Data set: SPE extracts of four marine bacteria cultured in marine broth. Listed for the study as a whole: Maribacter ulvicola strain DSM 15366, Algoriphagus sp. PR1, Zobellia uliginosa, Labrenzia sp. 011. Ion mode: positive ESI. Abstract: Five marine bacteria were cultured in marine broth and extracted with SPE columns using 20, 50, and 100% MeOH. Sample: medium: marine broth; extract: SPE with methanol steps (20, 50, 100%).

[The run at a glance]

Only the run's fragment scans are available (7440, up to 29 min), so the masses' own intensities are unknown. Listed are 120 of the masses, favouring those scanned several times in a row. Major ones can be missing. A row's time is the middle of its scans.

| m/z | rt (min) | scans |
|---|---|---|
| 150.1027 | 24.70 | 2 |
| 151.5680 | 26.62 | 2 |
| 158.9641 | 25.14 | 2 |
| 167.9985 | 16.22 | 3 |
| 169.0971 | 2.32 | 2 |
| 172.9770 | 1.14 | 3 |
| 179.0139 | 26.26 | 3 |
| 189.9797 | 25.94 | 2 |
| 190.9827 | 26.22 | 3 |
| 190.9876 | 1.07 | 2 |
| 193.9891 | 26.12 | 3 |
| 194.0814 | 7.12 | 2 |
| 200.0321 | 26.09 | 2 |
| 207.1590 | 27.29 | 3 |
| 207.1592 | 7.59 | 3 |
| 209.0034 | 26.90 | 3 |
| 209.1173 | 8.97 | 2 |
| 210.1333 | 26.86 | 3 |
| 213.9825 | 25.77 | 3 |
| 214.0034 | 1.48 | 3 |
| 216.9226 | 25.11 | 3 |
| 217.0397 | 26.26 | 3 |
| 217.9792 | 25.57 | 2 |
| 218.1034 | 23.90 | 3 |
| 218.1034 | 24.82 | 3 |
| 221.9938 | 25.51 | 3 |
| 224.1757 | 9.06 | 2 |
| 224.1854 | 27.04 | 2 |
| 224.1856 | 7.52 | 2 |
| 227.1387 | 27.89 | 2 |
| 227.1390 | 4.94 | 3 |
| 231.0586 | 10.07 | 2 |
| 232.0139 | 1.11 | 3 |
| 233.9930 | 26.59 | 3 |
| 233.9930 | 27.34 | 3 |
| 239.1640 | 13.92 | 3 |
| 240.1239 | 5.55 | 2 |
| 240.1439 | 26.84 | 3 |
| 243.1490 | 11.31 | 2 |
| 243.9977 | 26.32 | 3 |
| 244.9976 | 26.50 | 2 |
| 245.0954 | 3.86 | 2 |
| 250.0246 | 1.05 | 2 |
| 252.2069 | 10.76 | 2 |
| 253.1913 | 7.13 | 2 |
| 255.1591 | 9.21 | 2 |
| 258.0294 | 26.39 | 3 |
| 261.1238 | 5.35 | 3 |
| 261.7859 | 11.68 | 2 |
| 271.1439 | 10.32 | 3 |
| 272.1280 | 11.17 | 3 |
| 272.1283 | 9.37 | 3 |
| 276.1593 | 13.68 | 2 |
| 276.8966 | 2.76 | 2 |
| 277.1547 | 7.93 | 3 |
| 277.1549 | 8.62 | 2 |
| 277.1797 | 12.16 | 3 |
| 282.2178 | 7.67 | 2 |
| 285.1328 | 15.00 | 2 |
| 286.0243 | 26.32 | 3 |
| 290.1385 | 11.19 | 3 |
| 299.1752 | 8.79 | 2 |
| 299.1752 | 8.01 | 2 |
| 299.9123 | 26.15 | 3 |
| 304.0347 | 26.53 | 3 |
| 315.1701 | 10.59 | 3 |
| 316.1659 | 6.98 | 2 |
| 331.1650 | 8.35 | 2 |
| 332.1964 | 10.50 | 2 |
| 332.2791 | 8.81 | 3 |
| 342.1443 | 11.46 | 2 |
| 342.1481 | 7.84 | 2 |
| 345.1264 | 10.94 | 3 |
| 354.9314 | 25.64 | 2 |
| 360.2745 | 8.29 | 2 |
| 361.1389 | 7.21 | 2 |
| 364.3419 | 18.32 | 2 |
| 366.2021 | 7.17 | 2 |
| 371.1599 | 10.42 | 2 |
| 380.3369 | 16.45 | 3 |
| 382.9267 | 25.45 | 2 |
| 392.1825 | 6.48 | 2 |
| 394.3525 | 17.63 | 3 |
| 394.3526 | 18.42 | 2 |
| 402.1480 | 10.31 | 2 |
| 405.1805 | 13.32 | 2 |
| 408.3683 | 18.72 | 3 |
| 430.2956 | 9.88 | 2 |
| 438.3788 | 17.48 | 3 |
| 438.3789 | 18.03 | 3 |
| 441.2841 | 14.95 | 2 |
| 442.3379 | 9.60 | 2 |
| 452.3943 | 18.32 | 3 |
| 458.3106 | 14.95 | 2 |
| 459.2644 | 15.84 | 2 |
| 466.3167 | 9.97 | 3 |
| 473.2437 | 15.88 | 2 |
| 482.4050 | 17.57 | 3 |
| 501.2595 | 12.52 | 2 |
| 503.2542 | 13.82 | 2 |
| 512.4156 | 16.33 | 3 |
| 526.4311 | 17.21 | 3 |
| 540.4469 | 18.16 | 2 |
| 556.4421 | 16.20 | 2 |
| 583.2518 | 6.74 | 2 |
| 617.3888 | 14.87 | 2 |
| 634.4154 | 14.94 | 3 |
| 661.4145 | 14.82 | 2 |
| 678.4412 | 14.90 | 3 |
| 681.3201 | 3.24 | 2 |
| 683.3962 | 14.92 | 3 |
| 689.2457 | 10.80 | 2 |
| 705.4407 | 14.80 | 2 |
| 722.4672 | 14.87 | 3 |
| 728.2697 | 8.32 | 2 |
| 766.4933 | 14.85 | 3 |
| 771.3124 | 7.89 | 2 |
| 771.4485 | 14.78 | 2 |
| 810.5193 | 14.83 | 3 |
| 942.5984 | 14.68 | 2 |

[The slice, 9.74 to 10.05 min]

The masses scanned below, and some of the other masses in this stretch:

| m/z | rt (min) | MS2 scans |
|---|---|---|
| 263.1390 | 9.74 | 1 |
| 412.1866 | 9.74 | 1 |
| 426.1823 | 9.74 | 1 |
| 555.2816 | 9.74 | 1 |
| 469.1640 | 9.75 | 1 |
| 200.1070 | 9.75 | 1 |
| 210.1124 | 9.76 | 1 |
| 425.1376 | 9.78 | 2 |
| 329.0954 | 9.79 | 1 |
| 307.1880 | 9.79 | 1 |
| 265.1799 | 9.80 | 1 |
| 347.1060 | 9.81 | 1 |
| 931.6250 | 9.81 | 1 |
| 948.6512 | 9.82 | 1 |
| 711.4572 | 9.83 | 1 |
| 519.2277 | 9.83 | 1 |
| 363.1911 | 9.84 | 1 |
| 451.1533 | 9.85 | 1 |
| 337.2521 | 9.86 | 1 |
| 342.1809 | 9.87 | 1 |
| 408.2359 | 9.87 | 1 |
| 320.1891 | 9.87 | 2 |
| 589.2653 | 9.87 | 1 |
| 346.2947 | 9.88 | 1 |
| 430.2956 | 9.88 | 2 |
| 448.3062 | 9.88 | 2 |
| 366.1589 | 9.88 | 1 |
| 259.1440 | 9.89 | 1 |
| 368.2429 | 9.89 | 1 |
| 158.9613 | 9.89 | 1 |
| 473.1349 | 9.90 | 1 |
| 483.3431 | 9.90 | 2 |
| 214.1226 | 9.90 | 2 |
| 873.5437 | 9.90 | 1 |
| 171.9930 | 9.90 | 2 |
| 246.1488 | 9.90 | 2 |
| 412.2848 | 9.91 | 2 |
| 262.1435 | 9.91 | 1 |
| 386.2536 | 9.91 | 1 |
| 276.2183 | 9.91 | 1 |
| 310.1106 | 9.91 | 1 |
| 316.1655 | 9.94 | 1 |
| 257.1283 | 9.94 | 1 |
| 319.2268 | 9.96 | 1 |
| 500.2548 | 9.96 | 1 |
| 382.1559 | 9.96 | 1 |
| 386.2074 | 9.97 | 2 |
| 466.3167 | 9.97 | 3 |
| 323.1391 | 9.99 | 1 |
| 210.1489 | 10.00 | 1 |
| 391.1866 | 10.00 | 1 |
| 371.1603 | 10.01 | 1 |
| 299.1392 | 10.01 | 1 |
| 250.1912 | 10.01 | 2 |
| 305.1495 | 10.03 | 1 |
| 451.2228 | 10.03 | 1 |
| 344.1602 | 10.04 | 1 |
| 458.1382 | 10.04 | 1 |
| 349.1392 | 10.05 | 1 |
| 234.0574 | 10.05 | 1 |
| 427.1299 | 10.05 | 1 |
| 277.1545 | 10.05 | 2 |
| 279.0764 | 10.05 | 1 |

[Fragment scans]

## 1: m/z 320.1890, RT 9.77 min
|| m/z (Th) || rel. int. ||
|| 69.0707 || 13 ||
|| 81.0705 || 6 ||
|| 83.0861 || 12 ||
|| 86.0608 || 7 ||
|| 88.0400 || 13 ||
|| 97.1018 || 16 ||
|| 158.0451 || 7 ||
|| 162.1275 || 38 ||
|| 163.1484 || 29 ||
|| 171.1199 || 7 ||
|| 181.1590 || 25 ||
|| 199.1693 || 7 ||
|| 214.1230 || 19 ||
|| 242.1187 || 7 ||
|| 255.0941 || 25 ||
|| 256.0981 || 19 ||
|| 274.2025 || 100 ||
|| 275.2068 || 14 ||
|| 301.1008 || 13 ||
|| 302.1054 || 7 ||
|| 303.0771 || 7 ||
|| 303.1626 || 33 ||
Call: Tentative composition C15H30NO4S+. (p = 0.84).
Fragment ions: 69.0707 C5H9+; 81.0705 C6H9+; 83.0861 C6H11+; 86.0608 C4H8NO+; 88.0400 C3H6NO2+; 97.1018 C7H13+; 158.0451 C6H8NO4+; 162.1275 C11H16N+; 163.1484 C12H19+; 171.1199 C10H19S+ (C5H11NO4 lost); 181.1590 C12H21O+ (C3H9NO3S lost); 199.1693 C12H23O2+ (C3H7NO2S lost); 274.2025 C14H28NO4+ (CH2S lost); 303.1626 C15H27O4S+ (NH3 lost)

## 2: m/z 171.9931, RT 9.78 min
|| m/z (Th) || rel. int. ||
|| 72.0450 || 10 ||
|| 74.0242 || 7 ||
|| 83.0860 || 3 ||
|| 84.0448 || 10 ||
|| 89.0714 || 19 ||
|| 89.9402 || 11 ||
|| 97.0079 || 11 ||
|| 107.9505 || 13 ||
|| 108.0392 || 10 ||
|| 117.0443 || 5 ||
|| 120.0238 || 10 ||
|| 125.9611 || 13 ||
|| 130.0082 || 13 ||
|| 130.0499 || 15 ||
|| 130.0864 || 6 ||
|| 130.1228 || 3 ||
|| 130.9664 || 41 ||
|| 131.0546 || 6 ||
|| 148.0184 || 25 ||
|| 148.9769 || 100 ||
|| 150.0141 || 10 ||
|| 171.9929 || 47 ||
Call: Probably not a sample metabolite as such: iron adduct ion, FeC4H8N2O2+. (p = 0.96)

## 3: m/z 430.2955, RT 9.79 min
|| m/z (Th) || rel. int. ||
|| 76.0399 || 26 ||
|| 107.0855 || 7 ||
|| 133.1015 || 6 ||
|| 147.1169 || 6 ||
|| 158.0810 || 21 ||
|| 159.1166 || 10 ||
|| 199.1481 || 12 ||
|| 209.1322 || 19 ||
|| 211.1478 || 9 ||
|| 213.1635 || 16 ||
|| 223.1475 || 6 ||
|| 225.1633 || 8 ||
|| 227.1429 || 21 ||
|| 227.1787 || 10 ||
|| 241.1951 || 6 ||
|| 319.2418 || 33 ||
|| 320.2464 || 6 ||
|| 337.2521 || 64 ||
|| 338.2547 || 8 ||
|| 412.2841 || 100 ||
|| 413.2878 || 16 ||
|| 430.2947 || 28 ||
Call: The ion is C26H40NO4+. (p = 1.00). Class: Steroids and steroid derivatives.
Fragment ions: 76.0399 C2H6NO2+; 107.0855 C8H11+; 133.1015 C10H13+; 147.1169 C11H15+; 158.0810 C7H12NO3+; 159.1166 C12H15+; 199.1481 C15H19+; 209.1322 C16H17+; 211.1478 C16H19+; 213.1635 C16H21+; 223.1475 C17H19+; 225.1633 C17H21+; 227.1429 C16H19O+; 227.1787 C17H23+; 241.1951 C18H25+ (C8H15NO4 lost); 319.2418 C24H31+; 337.2521 C24H33O+ (C2H7NO3 lost); 412.2841 C26H38NO3+ (H2O lost); 430.2947 precursor

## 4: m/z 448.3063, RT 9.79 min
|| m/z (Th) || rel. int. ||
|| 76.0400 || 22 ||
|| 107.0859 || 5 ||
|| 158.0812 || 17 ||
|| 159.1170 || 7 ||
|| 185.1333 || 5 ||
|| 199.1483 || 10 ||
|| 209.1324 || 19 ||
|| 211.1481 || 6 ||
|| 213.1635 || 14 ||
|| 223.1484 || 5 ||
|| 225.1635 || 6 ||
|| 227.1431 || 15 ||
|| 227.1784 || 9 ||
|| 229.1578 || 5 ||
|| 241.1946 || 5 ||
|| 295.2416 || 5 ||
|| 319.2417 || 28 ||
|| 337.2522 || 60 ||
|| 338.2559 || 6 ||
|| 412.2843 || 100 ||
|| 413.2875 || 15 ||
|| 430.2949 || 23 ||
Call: The ion is C26H42NO5+. (p = 1.00). Class: Steroids and steroid derivatives.
Fragment ions: 76.0400 C2H6NO2+; 107.0859 C8H11+; 158.0812 C7H12NO3+; 159.1170 C12H15+; 185.1333 C14H17+; 199.1483 C15H19+; 209.1324 C16H17+; 211.1481 C16H19+; 213.1635 C16H21+; 223.1484 C17H19+; 225.1635 C17H21+; 227.1431 C16H19O+; 227.1784 C17H23+; 229.1578 C16H21O+; 241.1946 C18H25+; 295.2416 C22H31+ (C4H11NO5 lost); 319.2417 C24H31+; 337.2522 C24H33O+; 412.2843 C26H38NO3+ (2 H2O lost); 430.2949 C26H40NO4+ (H2O lost)

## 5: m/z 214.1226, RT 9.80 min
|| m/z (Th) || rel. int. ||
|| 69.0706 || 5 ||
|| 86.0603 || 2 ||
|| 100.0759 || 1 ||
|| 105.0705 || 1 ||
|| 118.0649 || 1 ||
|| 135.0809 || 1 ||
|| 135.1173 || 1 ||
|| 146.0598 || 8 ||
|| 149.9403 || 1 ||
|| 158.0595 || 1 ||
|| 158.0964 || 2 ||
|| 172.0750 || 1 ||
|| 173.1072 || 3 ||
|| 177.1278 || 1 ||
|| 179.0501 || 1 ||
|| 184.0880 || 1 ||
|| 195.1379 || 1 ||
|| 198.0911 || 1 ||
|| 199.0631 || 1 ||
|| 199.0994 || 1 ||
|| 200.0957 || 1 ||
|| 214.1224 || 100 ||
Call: Likely formula C14H15NO ([M+H]+, ion C14H16NO+). (p = 0.84).
Fragment ions: 69.0706 C5H9+ (C9H7NO lost); 86.0603 C4H8NO+ (C10H8 lost); 100.0759 C5H10NO+ (C9H6 lost); 105.0705 C8H9+ (C6H7NO lost); 118.0649 C8H8N+ (C6H8O lost); 135.0809 C9H11O+ (C5H5N lost); 146.0598 C9H8NO+ (C5H8 lost); 158.0595 C10H8NO+ (C4H8 lost); 158.0964 C11H12N+ (C3H4O lost); 172.0750 C11H10NO+ (C3H6 lost); 198.0911 C13H12NO+ (CH4 lost); 199.0994 C13H13NO+•; 214.1224 precursor

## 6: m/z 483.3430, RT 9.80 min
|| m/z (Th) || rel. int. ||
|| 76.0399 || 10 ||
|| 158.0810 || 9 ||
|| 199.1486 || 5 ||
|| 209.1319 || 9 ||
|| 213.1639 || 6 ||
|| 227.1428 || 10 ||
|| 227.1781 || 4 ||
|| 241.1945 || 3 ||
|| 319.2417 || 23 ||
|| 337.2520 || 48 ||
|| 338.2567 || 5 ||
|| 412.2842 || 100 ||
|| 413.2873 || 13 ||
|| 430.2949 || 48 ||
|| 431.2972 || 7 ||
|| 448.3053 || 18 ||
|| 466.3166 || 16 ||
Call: [M+NH4]+ of C26H43NO6. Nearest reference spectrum glycocholic acid, CC(CCC(=O)NCC(=O)O)C1CCC2C3C(O)CC4CC(O)CCC4(C)C3CC(O)C12C; the fit is partial, so an isomer is as likely. (Lipids and lipid-like molecules / Steroids and steroid derivatives).
Fragment ions: 76.0399 C2H6NO2+; 158.0810 C7H12NO3+; 199.1486 C15H19+; 209.1319 C16H17+; 213.1639 C16H21+; 227.1428 C16H19O+; 241.1945 C18H25+; 319.2417 C24H31+; 337.2520 C24H33O+; 412.2842 C26H38NO3+; 430.2949 C26H40NO4+ (2 H2O + NH3 lost)

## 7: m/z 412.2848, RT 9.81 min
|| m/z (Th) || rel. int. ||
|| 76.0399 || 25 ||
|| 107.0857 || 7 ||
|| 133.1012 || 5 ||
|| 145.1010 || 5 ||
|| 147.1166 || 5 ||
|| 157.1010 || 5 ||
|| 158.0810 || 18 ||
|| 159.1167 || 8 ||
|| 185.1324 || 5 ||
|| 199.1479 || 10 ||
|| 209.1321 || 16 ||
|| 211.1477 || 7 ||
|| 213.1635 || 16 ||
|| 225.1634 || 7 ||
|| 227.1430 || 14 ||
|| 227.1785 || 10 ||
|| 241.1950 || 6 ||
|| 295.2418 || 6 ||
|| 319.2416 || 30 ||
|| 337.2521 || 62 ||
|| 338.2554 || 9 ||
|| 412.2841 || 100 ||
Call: The ion is C26H38NO3+. (p = 0.99). Class: Steroids and steroid derivatives. Possibly formed in the source.
Fragment ions: 76.0399 C2H6NO2+; 107.0857 C8H11+; 133.1012 C10H13+; 145.1010 C11H13+; 147.1166 C11H15+; 157.1010 C12H13+; 158.0810 C7H12NO3+; 159.1167 C12H15+; 185.1324 C14H17+; 199.1479 C15H19+; 209.1321 C16H17+; 211.1477 C16H19+; 213.1635 C16H21+ (C10H17NO3 lost); 225.1634 C17H21+ (C9H17NO3 lost); 227.1430 C16H19O+ (C10H19NO2 lost); 227.1785 C17H23+ (C9H15NO3 lost); 241.1950 C18H25+ (C8H13NO3 lost); 295.2418 C22H31+ (C4H7NO3 lost); 319.2416 C24H31+ (C2H7NO3 lost); 337.2521 C24H33O+ (C2H5NO2 lost); 412.2841 precursor

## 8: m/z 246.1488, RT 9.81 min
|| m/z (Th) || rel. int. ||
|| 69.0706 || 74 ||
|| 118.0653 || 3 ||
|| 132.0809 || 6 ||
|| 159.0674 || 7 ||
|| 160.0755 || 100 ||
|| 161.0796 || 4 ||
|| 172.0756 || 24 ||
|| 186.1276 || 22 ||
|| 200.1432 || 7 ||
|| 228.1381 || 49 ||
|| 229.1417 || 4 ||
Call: Likely formula C15H19NO2 ([M+H]+, ion C15H20NO2+). (p = 0.95).
Fragment ions: 69.0706 C5H9+ (C10H11NO2 lost); 132.0809 C9H10N+ (C6H10O2 lost); 160.0755 C10H10NO+ (C5H10O lost); 172.0756 C11H10NO+ (C4H10O lost); 186.1276 C13H16N+ (C2H4O2 lost); 200.1432 C14H18N+ (CH2O2 lost); 228.1381 C15H18NO+ (H2O lost)

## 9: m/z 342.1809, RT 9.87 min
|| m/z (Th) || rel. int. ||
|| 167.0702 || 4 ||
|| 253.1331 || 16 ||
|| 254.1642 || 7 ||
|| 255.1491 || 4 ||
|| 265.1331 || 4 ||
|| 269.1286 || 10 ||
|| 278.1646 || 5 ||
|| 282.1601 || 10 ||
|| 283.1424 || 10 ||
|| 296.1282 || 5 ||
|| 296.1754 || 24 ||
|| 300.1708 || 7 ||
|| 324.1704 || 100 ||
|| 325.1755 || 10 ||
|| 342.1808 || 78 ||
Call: Likely formula C19H23N3O3 ([M+H]+, ion C19H24N3O3+). (p = 0.78).
Fragment ions: 253.1331 C16H17N2O+ (C3H7NO2 lost); 254.1642 C16H20N3+ (C3H4O3 lost); 255.1491 C16H19N2O+ (C3H5NO2 lost); 269.1286 C16H17N2O2+ (C3H7NO lost); 278.1646 C18H20N3+ (CH2O2 + H2O lost); 282.1601 C17H20N3O+ (C2H4O2 lost); 296.1282 C18H18NO3+ (CH6N2 lost); 296.1754 C18H22N3O+ (CH2O2 lost); 300.1708 C17H22N3O2+ (C2H2O lost); 324.1704 C19H22N3O2+ (H2O lost); 342.1808 precursor

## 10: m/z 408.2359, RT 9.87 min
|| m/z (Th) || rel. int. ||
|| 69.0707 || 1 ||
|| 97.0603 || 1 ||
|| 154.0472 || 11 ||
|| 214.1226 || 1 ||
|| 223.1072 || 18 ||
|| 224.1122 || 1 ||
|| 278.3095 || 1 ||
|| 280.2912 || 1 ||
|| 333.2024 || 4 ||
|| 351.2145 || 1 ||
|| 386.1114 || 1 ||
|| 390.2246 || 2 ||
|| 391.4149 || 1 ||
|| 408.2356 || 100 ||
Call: The ion is C20H35NNaO6+. Another ion of the same compound would help confirm this.

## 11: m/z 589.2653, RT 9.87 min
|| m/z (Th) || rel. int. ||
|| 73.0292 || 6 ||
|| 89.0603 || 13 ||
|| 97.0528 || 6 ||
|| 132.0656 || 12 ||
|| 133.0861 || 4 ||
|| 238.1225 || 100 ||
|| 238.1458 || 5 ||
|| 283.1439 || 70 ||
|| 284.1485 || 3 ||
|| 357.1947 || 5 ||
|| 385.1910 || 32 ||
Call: Low-mass fragments fit 132.0656 C5H10NO3+, 89.0603 C4H9O2+, 73.0292 C3H5O2+.

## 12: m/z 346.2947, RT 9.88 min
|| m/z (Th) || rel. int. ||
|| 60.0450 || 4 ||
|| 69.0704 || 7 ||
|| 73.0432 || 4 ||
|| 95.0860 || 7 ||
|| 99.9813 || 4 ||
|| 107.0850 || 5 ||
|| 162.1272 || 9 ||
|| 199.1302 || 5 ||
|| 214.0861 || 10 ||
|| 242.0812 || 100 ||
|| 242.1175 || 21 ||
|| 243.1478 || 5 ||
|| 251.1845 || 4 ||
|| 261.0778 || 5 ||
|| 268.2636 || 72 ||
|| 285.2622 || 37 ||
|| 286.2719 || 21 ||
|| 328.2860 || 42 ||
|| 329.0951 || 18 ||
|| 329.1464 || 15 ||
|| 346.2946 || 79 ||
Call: Tentative composition C19H40NO4+.

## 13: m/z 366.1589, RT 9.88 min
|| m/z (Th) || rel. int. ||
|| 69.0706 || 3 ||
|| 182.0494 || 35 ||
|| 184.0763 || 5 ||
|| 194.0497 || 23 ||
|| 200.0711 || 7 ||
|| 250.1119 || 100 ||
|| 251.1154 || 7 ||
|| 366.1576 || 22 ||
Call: Likely formula C16H23N5O3S ([M+H]+, ion C16H24N5O3S+). (p = 0.94). Class: Purine nucleosides.
Possible structures for C16H23N5O3S [M+H]+ (probability): CSc1nc(NCC=C(C)C)c2ncn(C3CC(O)C(CO)O3)c2n1 (in silico) 19%; other 81%
Fragment ions: 182.0494 C6H8N5S+ (C10H16O3 lost); 184.0763 C12H10NO+ (C4H14N4O2S lost); 194.0497 C7H8N5S+ (C9H16O3 lost); 200.0711 C12H10NO2+ (C4H14N4OS lost); 250.1119 C11H16N5S+ (C5H8O3 lost); 366.1576 precursor

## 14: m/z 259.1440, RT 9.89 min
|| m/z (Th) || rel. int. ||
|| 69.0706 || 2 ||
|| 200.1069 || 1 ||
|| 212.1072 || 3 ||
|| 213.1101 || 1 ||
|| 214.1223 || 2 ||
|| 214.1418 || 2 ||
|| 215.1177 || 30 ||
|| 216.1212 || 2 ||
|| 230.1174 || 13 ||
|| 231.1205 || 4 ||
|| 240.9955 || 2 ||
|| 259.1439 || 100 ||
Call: Likely formula C15H18N2O2 ([M+H]+, ion C15H19N2O2+). (p = 0.81).
Possible structures for C15H18N2O2 [M+H]+ (probability): 4-(6-methoxy-4-methylquinolin-2-yl)morpholine, COc1ccc2nc(N3CCOCC3)cc(C)c2c1 7%; 4-(7-methoxy-4-methylquinolin-2-yl)morpholine, COc1ccc2c(C)cc(N3CCOCC3)nc2c1 7%; 4-(6-methoxy-2-methylquinolin-4-yl)morpholine, COc1ccc2nc(C)cc(N3CCOCC3)c2c1 4%; other 82%
Fragment ions: 69.0706 C5H9+ (C10H10N2O2 lost); 212.1072 C14H14NO+ (CH5NO lost); 214.1223 C14H16NO+ (CH3NO lost); 215.1177 C13H15N2O+ (C2H4O lost); 230.1174 C14H16NO2+ (CH3N lost); 259.1439 precursor

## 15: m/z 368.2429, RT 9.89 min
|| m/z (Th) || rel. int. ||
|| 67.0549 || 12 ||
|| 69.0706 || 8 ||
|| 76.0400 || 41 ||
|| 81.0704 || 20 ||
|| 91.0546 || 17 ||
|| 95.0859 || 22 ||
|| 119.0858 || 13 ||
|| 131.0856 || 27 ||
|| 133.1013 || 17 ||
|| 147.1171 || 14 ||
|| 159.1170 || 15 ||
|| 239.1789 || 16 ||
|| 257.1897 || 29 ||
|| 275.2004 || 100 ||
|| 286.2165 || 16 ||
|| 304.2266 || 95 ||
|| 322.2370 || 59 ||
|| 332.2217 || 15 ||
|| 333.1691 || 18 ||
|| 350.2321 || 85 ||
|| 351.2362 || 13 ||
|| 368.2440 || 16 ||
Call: The ion is C20H34NO5+. (p = 1.00).
Fragment ions: 67.0549 C5H7+; 69.0706 C5H9+; 76.0400 C2H6NO2+; 81.0704 C6H9+; 91.0546 C7H7+; 95.0859 C7H11+; 119.0858 C9H11+; 131.0856 C10H11+; 133.1013 C10H13+; 147.1171 C11H15+; 159.1170 C12H15+; 239.1789 C18H23+; 257.1897 C18H25O+; 275.2004 C18H27O2+ (C2H7NO3 lost); 286.2165 C19H28NO+; 304.2266 C19H30NO2+ (CH2O2 + H2O lost); 322.2370 C19H32NO3+ (CH2O2 lost); 332.2217 C20H30NO3+ (2 H2O lost); 350.2321 C20H32NO4+ (H2O lost); 368.2440 precursor

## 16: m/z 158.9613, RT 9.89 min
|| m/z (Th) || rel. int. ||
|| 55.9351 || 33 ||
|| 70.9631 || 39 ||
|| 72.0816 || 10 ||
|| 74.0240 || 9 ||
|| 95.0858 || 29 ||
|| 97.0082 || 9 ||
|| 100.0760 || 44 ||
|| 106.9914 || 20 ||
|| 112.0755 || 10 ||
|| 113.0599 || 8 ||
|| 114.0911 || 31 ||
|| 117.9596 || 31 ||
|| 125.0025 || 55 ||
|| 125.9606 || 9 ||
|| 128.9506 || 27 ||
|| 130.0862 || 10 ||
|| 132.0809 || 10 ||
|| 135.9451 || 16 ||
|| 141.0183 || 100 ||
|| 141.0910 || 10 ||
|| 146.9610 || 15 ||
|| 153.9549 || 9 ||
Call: Precursor loses CH2O to 128.9506.

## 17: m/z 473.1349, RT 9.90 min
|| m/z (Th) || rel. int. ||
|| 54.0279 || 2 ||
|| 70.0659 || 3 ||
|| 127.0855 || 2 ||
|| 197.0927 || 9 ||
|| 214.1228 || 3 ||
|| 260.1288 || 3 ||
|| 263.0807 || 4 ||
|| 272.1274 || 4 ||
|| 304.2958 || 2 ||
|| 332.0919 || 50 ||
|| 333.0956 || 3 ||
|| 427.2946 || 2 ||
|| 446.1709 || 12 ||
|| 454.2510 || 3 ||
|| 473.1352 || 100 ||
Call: Low-mass fragments fit 70.0659 C4H8N+. Formula candidates: C26H21N2O7+, score 0.09.

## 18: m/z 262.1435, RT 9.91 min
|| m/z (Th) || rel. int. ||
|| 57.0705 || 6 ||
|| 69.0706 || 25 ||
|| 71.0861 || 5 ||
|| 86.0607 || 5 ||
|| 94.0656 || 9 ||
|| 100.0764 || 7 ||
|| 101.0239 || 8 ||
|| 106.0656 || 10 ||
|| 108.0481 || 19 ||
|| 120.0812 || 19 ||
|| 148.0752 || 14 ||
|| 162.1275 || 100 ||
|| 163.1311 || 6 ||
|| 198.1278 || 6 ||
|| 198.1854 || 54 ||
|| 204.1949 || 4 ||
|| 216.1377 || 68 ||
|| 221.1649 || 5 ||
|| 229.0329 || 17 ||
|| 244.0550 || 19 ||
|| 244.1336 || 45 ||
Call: Likely formula C15H19NO3 ([M+H]+, ion C15H20NO3+). (p = 0.93). Class: Benzene and substituted derivatives.
Fragment ions: 57.0705 C4H9+; 69.0706 C5H9+ (C10H11NO3 lost); 71.0861 C5H11+ (C10H9NO3 lost); 86.0607 C4H8NO+ (C11H12O2 lost); 94.0656 C6H8N+ (C9H12O3 lost); 100.0764 C5H10NO+ (C10H10O2 lost); 101.0239 C4H5O3+ (C11H15N lost); 106.0656 C7H8N+ (C8H12O3 lost); 120.0812 C8H10N+ (C7H10O3 lost); 148.0752 C9H10NO+ (C6H10O2 lost); 162.1275 C11H16N+ (C4H4O3 lost); 198.1278 C14H16N+ (CH2O2 + H2O lost); 216.1377 C14H18NO+ (CH2O2 lost); 244.1336 C15H18NO2+ (H2O lost)

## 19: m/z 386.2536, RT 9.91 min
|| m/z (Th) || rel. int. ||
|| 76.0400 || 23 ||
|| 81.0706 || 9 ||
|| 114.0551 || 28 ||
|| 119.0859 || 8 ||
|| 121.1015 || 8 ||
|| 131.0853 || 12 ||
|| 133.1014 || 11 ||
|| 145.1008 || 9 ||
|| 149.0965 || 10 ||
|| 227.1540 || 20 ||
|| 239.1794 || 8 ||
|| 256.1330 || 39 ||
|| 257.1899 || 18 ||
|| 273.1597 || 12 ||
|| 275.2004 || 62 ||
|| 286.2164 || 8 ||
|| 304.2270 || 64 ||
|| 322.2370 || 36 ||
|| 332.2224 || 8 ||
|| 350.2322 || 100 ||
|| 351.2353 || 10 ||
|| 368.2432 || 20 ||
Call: Likely formula C20H35NO6 ([M+H]+, ion C20H36NO6+). (p = 0.96). Class: Carboxylic acids and derivatives.
Fragment ions: 76.0400 C2H6NO2+; 81.0706 C6H9+; 114.0551 C5H8NO2+; 119.0859 C9H11+; 121.1015 C9H13+; 131.0853 C10H11+; 133.1014 C10H13+; 145.1008 C11H13+; 149.0965 C10H13O+; 239.1794 C18H23+; 257.1899 C18H25O+; 275.2004 C18H27O2+; 286.2164 C19H28NO+; 304.2270 C19H30NO2+; 322.2370 C19H32NO3+ (CH2O2 + H2O lost); 332.2224 C20H30NO3+ (3 H2O lost); 350.2322 C20H32NO4+ (2 H2O lost); 368.2432 C20H34NO5+ (H2O lost)

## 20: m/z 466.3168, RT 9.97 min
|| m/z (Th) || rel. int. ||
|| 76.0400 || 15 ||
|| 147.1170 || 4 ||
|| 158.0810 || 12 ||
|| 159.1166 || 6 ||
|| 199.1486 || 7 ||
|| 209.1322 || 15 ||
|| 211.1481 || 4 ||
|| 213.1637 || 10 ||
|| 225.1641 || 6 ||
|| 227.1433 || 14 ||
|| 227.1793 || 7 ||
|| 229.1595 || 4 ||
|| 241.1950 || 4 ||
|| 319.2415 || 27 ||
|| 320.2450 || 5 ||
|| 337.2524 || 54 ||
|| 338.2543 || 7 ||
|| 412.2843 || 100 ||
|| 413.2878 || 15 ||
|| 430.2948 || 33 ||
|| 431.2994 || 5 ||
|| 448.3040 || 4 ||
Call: Appears at about the same time as scan 6, and the two masses fit one molecule, C26H43NO6, as [M+NH4]+ there and [M+H]+ here. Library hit: glycocholic acid; C26H43NO6; [M+H]+; CC(CCC(=O)NCC(=O)O)C1CCC2C3C(O)CC4CC(O)CCC4(C)C3CC(O)C12C. Compound class: Lipids and lipid-like molecules > Steroids and steroid derivatives.
Fragment ions: 76.0400 C2H6NO2+; 147.1170 C11H15+; 158.0810 C7H12NO3+; 159.1166 C12H15+; 199.1486 C15H19+; 209.1322 C16H17+; 211.1481 C16H19+; 213.1637 C16H21+; 225.1641 C17H21+; 227.1433 C16H19O+; 227.1793 C17H23+; 241.1950 C18H25+; 319.2415 C24H31+; 337.2524 C24H33O+; 412.2843 C26H38NO3+ (3 H2O lost); 430.2948 C26H40NO4+ (2 H2O lost); 448.3040 C26H42NO5+ (H2O lost)

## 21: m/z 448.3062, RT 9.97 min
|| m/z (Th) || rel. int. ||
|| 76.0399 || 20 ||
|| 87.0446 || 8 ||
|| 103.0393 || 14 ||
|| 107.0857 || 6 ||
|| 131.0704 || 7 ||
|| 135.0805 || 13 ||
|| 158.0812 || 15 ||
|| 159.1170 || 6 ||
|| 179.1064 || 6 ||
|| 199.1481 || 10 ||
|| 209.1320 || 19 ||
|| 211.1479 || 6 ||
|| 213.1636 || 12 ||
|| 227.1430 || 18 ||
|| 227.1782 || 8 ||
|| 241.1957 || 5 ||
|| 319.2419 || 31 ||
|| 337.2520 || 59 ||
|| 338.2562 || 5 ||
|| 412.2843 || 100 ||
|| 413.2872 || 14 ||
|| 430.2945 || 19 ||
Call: Comes out with scan 6, and the two masses fit one molecule, C26H43NO6, as [M+NH4]+ there and [M+H-H2O]+ here. That would make the ion C26H42NO5+.
Fragment ions: 76.0399 C2H6NO2+; 87.0446 C4H7O2+; 103.0393 C4H7O3+; 107.0857 C8H11+; 131.0704 C6H11O3+; 135.0805 C9H11O+; 158.0812 C7H12NO3+; 159.1170 C12H15+; 179.1064 C11H15O2+; 199.1481 C15H19+; 209.1320 C16H17+; 211.1479 C16H19+; 213.1636 C16H21+; 227.1430 C16H19O+; 227.1782 C17H23+; 241.1957 C18H25+; 319.2419 C24H31+; 337.2520 C24H33O+; 412.2843 C26H38NO3+ (2 H2O lost); 430.2945 C26H40NO4+ (H2O lost)

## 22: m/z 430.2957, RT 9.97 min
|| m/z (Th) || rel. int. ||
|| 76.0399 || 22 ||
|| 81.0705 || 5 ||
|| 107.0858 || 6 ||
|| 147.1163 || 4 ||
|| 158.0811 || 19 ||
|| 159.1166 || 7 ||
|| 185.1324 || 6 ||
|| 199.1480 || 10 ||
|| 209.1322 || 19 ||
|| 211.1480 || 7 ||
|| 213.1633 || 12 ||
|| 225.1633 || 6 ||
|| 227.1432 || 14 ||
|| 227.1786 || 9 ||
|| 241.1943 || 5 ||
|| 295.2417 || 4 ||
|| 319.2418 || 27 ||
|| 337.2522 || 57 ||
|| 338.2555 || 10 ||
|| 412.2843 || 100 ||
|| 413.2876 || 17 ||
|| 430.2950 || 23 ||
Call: Elutes with scan 6, and the two masses fit one molecule, C26H43NO6, as [M+NH4]+ there and [M+H-2H2O]+ here. So this ion is probably C26H40NO4+.
Fragment ions: 76.0399 C2H6NO2+; 81.0705 C6H9+; 107.0858 C8H11+; 147.1163 C11H15+; 158.0811 C7H12NO3+; 159.1166 C12H15+; 185.1324 C14H17+; 199.1480 C15H19+; 209.1322 C16H17+; 211.1480 C16H19+; 213.1633 C16H21+; 225.1633 C17H21+; 227.1432 C16H19O+; 227.1786 C17H23+; 241.1943 C18H25+ (C8H15NO4 lost); 295.2417 C22H31+ (C4H9NO4 lost); 319.2418 C24H31+; 337.2522 C24H33O+ (C2H7NO3 lost); 412.2843 C26H38NO3+ (H2O lost); 430.2950 precursor

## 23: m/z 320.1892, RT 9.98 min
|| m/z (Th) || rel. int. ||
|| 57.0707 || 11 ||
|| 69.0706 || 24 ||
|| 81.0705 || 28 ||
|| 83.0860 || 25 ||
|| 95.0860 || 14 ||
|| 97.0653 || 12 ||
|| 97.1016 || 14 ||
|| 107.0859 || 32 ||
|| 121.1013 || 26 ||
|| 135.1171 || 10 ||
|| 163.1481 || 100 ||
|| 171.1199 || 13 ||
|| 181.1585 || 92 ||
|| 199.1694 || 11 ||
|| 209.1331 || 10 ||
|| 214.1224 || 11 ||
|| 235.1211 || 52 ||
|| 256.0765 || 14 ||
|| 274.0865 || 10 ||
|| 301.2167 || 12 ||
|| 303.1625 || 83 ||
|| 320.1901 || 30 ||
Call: The ion is C15H30NO4S+. (p = 1.00). Class: Carboxylic acids and derivatives.
Fragment ions: 57.0707 C4H9+; 69.0706 C5H9+; 81.0705 C6H9+; 83.0860 C6H11+; 95.0860 C7H11+; 97.0653 C6H9O+; 97.1016 C7H13+; 107.0859 C8H11+; 121.1013 C9H13+; 135.1171 C10H15+; 163.1481 C12H19+; 171.1199 C10H19S+ (C5H11NO4 lost); 181.1585 C12H21O+ (C3H9NO3S lost); 199.1694 C12H23O2+ (C3H7NO2S lost); 303.1625 C15H27O4S+ (NH3 lost); 320.1901 precursor

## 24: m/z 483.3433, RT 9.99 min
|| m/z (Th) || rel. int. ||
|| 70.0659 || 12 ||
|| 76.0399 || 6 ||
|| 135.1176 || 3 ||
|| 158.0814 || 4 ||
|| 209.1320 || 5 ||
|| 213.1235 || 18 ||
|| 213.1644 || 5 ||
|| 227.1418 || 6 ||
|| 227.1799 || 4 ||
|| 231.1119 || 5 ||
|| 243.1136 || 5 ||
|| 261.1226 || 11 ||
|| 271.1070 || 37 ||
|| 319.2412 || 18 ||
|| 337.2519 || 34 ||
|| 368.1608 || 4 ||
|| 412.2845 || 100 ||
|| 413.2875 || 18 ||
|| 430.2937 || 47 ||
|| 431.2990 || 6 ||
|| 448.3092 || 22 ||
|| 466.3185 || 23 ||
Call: Appears at about the same time as scan 20, and together they fit one molecule, C26H43NO6, as [M+H]+ there and [M+NH4]+ here. Tentatively glycocholic acid, CC(CCC(=O)NCC(=O)O)C1CCC2C3C(O)CC4CC(O)CCC4(C)C3CC(O)C12C (C26H43NO6, [M+NH4]+). (p = 0.67). Class: Steroids and steroid derivatives.
Possible structures for C26H43NO6 [M+NH4]+ (probability): glycocholic acid, CC(CCC(=O)NCC(=O)O)C1CCC2C3C(O)CC4CC(O)CCC4(C)C3CC(O)C12C 67%; glycohyocholic acid, CC(CCC(=O)NCC(=O)O)C1CCC2C3C(O)C(O)C4CC(O)CCC4(C)C3CCC12C 5%; other 28%
Fragment ions: 70.0659 C4H8N+; 76.0399 C2H6NO2+; 158.0814 C7H12NO3+; 209.1320 C16H17+; 213.1235 C10H17N2O3+; 213.1644 C16H21+; 227.1418 C16H19O+; 231.1119 C13H15N2O2+; 243.1136 C14H15N2O2+; 261.1226 C14H17N2O3+; 319.2412 C24H31+; 337.2519 C24H33O+; 412.2845 C26H38NO3+; 430.2937 C26H40NO4+ (2 H2O + NH3 lost); 466.3185 C26H44NO6+ (NH3 lost)

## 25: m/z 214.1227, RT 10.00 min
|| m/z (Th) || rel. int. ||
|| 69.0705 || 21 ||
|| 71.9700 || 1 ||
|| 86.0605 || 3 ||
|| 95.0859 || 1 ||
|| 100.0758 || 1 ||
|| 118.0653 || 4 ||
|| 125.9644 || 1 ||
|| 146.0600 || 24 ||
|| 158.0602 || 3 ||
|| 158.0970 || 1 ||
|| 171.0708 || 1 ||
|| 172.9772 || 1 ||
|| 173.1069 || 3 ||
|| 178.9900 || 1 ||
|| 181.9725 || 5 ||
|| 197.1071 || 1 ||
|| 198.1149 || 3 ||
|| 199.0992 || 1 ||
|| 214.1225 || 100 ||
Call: Likely formula C14H15NO ([M+H]+, ion C14H16NO+). (p = 0.85).
Fragment ions: 69.0705 C5H9+ (C9H7NO lost); 86.0605 C4H8NO+ (C10H8 lost); 100.0758 C5H10NO+ (C9H6 lost); 118.0653 C8H8N+ (C6H8O lost); 146.0600 C9H8NO+ (C5H8 lost); 158.0602 C10H8NO+ (C4H8 lost); 158.0970 C11H12N+ (C3H4O lost); 214.1225 precursor

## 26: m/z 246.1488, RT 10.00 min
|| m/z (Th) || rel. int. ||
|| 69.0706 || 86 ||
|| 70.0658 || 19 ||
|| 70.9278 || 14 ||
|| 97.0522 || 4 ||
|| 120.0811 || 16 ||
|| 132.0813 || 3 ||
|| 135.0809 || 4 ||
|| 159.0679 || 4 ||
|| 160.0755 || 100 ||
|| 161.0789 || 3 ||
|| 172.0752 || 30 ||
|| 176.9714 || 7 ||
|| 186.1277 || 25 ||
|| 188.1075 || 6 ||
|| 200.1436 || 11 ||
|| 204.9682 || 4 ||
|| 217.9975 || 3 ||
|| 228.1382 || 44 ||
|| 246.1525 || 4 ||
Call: Likely formula C15H19NO2 ([M+H]+, ion C15H20NO2+). (p = 0.95).
Fragment ions: 69.0706 C5H9+ (C10H11NO2 lost); 70.0658 C4H8N+ (C11H12O2 lost); 120.0811 C8H10N+ (C7H10O2 lost); 160.0755 C10H10NO+ (C5H10O lost); 172.0752 C11H10NO+ (C4H10O lost); 186.1277 C13H16N+ (C2H4O2 lost); 188.1075 C12H14NO+ (C3H6O lost); 200.1436 C14H18N+ (CH2O2 lost); 228.1382 C15H18NO+ (H2O lost)

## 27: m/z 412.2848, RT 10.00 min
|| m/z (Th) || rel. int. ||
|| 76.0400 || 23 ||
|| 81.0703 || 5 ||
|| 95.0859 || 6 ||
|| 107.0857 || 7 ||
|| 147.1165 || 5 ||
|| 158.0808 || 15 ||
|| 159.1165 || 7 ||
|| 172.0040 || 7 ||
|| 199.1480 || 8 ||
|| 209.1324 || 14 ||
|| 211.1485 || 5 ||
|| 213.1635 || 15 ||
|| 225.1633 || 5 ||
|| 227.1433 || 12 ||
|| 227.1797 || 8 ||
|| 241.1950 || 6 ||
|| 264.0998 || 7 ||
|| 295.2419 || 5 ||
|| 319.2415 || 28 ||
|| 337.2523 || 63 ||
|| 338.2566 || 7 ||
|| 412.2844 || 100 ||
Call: The ion is C26H38NO3+. (p = 0.99). Class: Steroids and steroid derivatives. Possibly formed in the source.
Fragment ions: 76.0400 C2H6NO2+; 81.0703 C6H9+; 95.0859 C7H11+; 107.0857 C8H11+; 147.1165 C11H15+; 158.0808 C7H12NO3+; 159.1165 C12H15+; 199.1480 C15H19+; 209.1324 C16H17+; 211.1485 C16H19+; 213.1635 C16H21+ (C10H17NO3 lost); 225.1633 C17H21+ (C9H17NO3 lost); 227.1433 C16H19O+ (C10H19NO2 lost); 227.1797 C17H23+ (C9H15NO3 lost); 241.1950 C18H25+ (C8H13NO3 lost); 295.2419 C22H31+ (C4H7NO3 lost); 319.2415 C24H31+ (C2H7NO3 lost); 337.2523 C24H33O+ (C2H5NO2 lost); 412.2844 precursor

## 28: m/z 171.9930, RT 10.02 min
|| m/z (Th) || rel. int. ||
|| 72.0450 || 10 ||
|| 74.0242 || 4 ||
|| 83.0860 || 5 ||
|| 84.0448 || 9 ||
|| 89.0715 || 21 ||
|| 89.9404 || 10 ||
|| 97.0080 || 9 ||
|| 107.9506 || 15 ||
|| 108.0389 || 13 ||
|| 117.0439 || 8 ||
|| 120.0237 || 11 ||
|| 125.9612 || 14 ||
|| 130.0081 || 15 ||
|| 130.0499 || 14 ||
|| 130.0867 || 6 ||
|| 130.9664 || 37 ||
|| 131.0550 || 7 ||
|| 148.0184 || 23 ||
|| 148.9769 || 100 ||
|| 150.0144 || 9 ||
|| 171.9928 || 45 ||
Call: Probably not a sample metabolite as such: iron adduct ion, FeC4H8N2O2+. (p = 0.96)

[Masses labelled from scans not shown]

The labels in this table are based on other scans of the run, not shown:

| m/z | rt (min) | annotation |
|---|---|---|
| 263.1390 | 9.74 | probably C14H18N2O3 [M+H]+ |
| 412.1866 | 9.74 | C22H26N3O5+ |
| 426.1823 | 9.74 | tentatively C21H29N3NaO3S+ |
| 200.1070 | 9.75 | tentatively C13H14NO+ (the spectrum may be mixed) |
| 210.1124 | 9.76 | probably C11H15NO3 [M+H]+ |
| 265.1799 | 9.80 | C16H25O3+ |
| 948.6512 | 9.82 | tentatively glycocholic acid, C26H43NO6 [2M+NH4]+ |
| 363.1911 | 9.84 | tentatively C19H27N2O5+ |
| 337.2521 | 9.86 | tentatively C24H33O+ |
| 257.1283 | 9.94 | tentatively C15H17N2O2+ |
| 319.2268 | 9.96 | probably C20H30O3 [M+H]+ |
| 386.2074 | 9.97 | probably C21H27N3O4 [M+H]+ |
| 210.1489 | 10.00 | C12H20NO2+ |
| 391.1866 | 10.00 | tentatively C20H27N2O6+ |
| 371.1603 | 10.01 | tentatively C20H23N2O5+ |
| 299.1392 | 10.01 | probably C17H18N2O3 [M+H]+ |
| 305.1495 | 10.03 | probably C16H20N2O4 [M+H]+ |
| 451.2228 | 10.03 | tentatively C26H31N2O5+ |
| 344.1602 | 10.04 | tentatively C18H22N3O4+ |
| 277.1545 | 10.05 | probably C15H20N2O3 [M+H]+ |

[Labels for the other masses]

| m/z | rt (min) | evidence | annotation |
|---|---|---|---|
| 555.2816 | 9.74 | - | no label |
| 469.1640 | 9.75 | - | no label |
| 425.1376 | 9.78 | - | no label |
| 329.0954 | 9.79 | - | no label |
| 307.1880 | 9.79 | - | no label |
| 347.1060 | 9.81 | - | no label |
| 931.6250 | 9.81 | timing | probably [2M+H]+ of the molecule that gives 948.6512 (tentatively glycocholic acid) |
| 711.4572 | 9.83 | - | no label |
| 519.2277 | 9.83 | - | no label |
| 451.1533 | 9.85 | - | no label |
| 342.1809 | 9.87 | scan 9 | probably C19H23N3O3 [M+H]+ |
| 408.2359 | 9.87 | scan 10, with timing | probably [M+Na]+ of the molecule that gives 386.2536 (C20H35NO6) |
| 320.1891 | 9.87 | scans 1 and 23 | tentatively C15H30NO4S+ |
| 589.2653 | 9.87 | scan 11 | no label |
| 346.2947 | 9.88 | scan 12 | tentatively C19H40NO4+ |
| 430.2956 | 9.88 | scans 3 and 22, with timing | probably [M+H-2H2O]+ of the molecule that gives 948.6512 (tentatively glycocholic acid) |
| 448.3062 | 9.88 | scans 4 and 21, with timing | probably [M+H-H2O]+ of the molecule that gives 948.6512 (tentatively glycocholic acid) |
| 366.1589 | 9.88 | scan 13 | probably C16H23N5O3S [M+H]+ |
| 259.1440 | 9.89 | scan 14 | probably C15H18N2O2 [M+H]+ |
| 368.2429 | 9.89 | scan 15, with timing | probably [M+H-H2O]+ of the molecule that gives 386.2536 (C20H35NO6) |
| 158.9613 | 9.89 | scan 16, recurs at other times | no label (perhaps background, or a peak's tail) |
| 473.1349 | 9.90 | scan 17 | no label |
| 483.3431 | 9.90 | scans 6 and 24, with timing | probably [M+NH4]+ of the molecule that gives 466.3167 (putatively glycocholic acid) |
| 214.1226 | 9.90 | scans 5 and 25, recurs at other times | probably C14H15NO [M+H]+ (perhaps background, or a peak's tail) |
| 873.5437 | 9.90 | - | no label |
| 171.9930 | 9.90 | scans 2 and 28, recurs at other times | probably an iron adduct ion (perhaps background, or a peak's tail) |
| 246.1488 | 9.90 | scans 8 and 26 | probably C15H19NO2 [M+H]+ |
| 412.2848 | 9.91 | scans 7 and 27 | C26H38NO3+ |
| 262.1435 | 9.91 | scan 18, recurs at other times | probably C15H19NO3 [M+H]+ (perhaps background, or a peak's tail) |
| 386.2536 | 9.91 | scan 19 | probably C20H35NO6 [M+H]+ |
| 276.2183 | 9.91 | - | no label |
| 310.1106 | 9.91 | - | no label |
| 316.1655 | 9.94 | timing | probably [M+NH4]+ of the molecule that gives 299.1392 (C17H18N2O3) |
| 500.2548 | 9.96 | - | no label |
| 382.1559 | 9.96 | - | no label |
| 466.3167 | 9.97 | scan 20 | putatively glycocholic acid, C26H43NO6 [M+H]+ |
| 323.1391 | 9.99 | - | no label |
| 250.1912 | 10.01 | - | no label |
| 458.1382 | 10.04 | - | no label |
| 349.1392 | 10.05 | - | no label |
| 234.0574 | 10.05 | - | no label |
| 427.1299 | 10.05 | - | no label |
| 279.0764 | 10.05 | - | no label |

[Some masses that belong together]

- At 9.82 min, 4 masses probably come from one molecule, tentatively glycocholic acid (C26H43NO6): 948.6512 [2M+NH4]+, 448.3062 [M+H-H2O]+, 430.2956 [M+H-2H2O]+ and 931.6250 [2M+H]+.
- At 9.91 min, 3 masses probably come from one molecule, C20H35NO6: 386.2536 [M+H]+, 408.2359 [M+Na]+ and 368.2429 [M+H-H2O]+.
- At 9.97 min, 2 masses probably come from one molecule, putatively glycocholic acid (C26H43NO6): 466.3167 [M+H]+ and 483.3431 [M+NH4]+.
- At 10.01 min, 2 masses probably come from one molecule, C17H18N2O3: 299.1392 [M+H]+ and 316.1655 [M+NH4]+.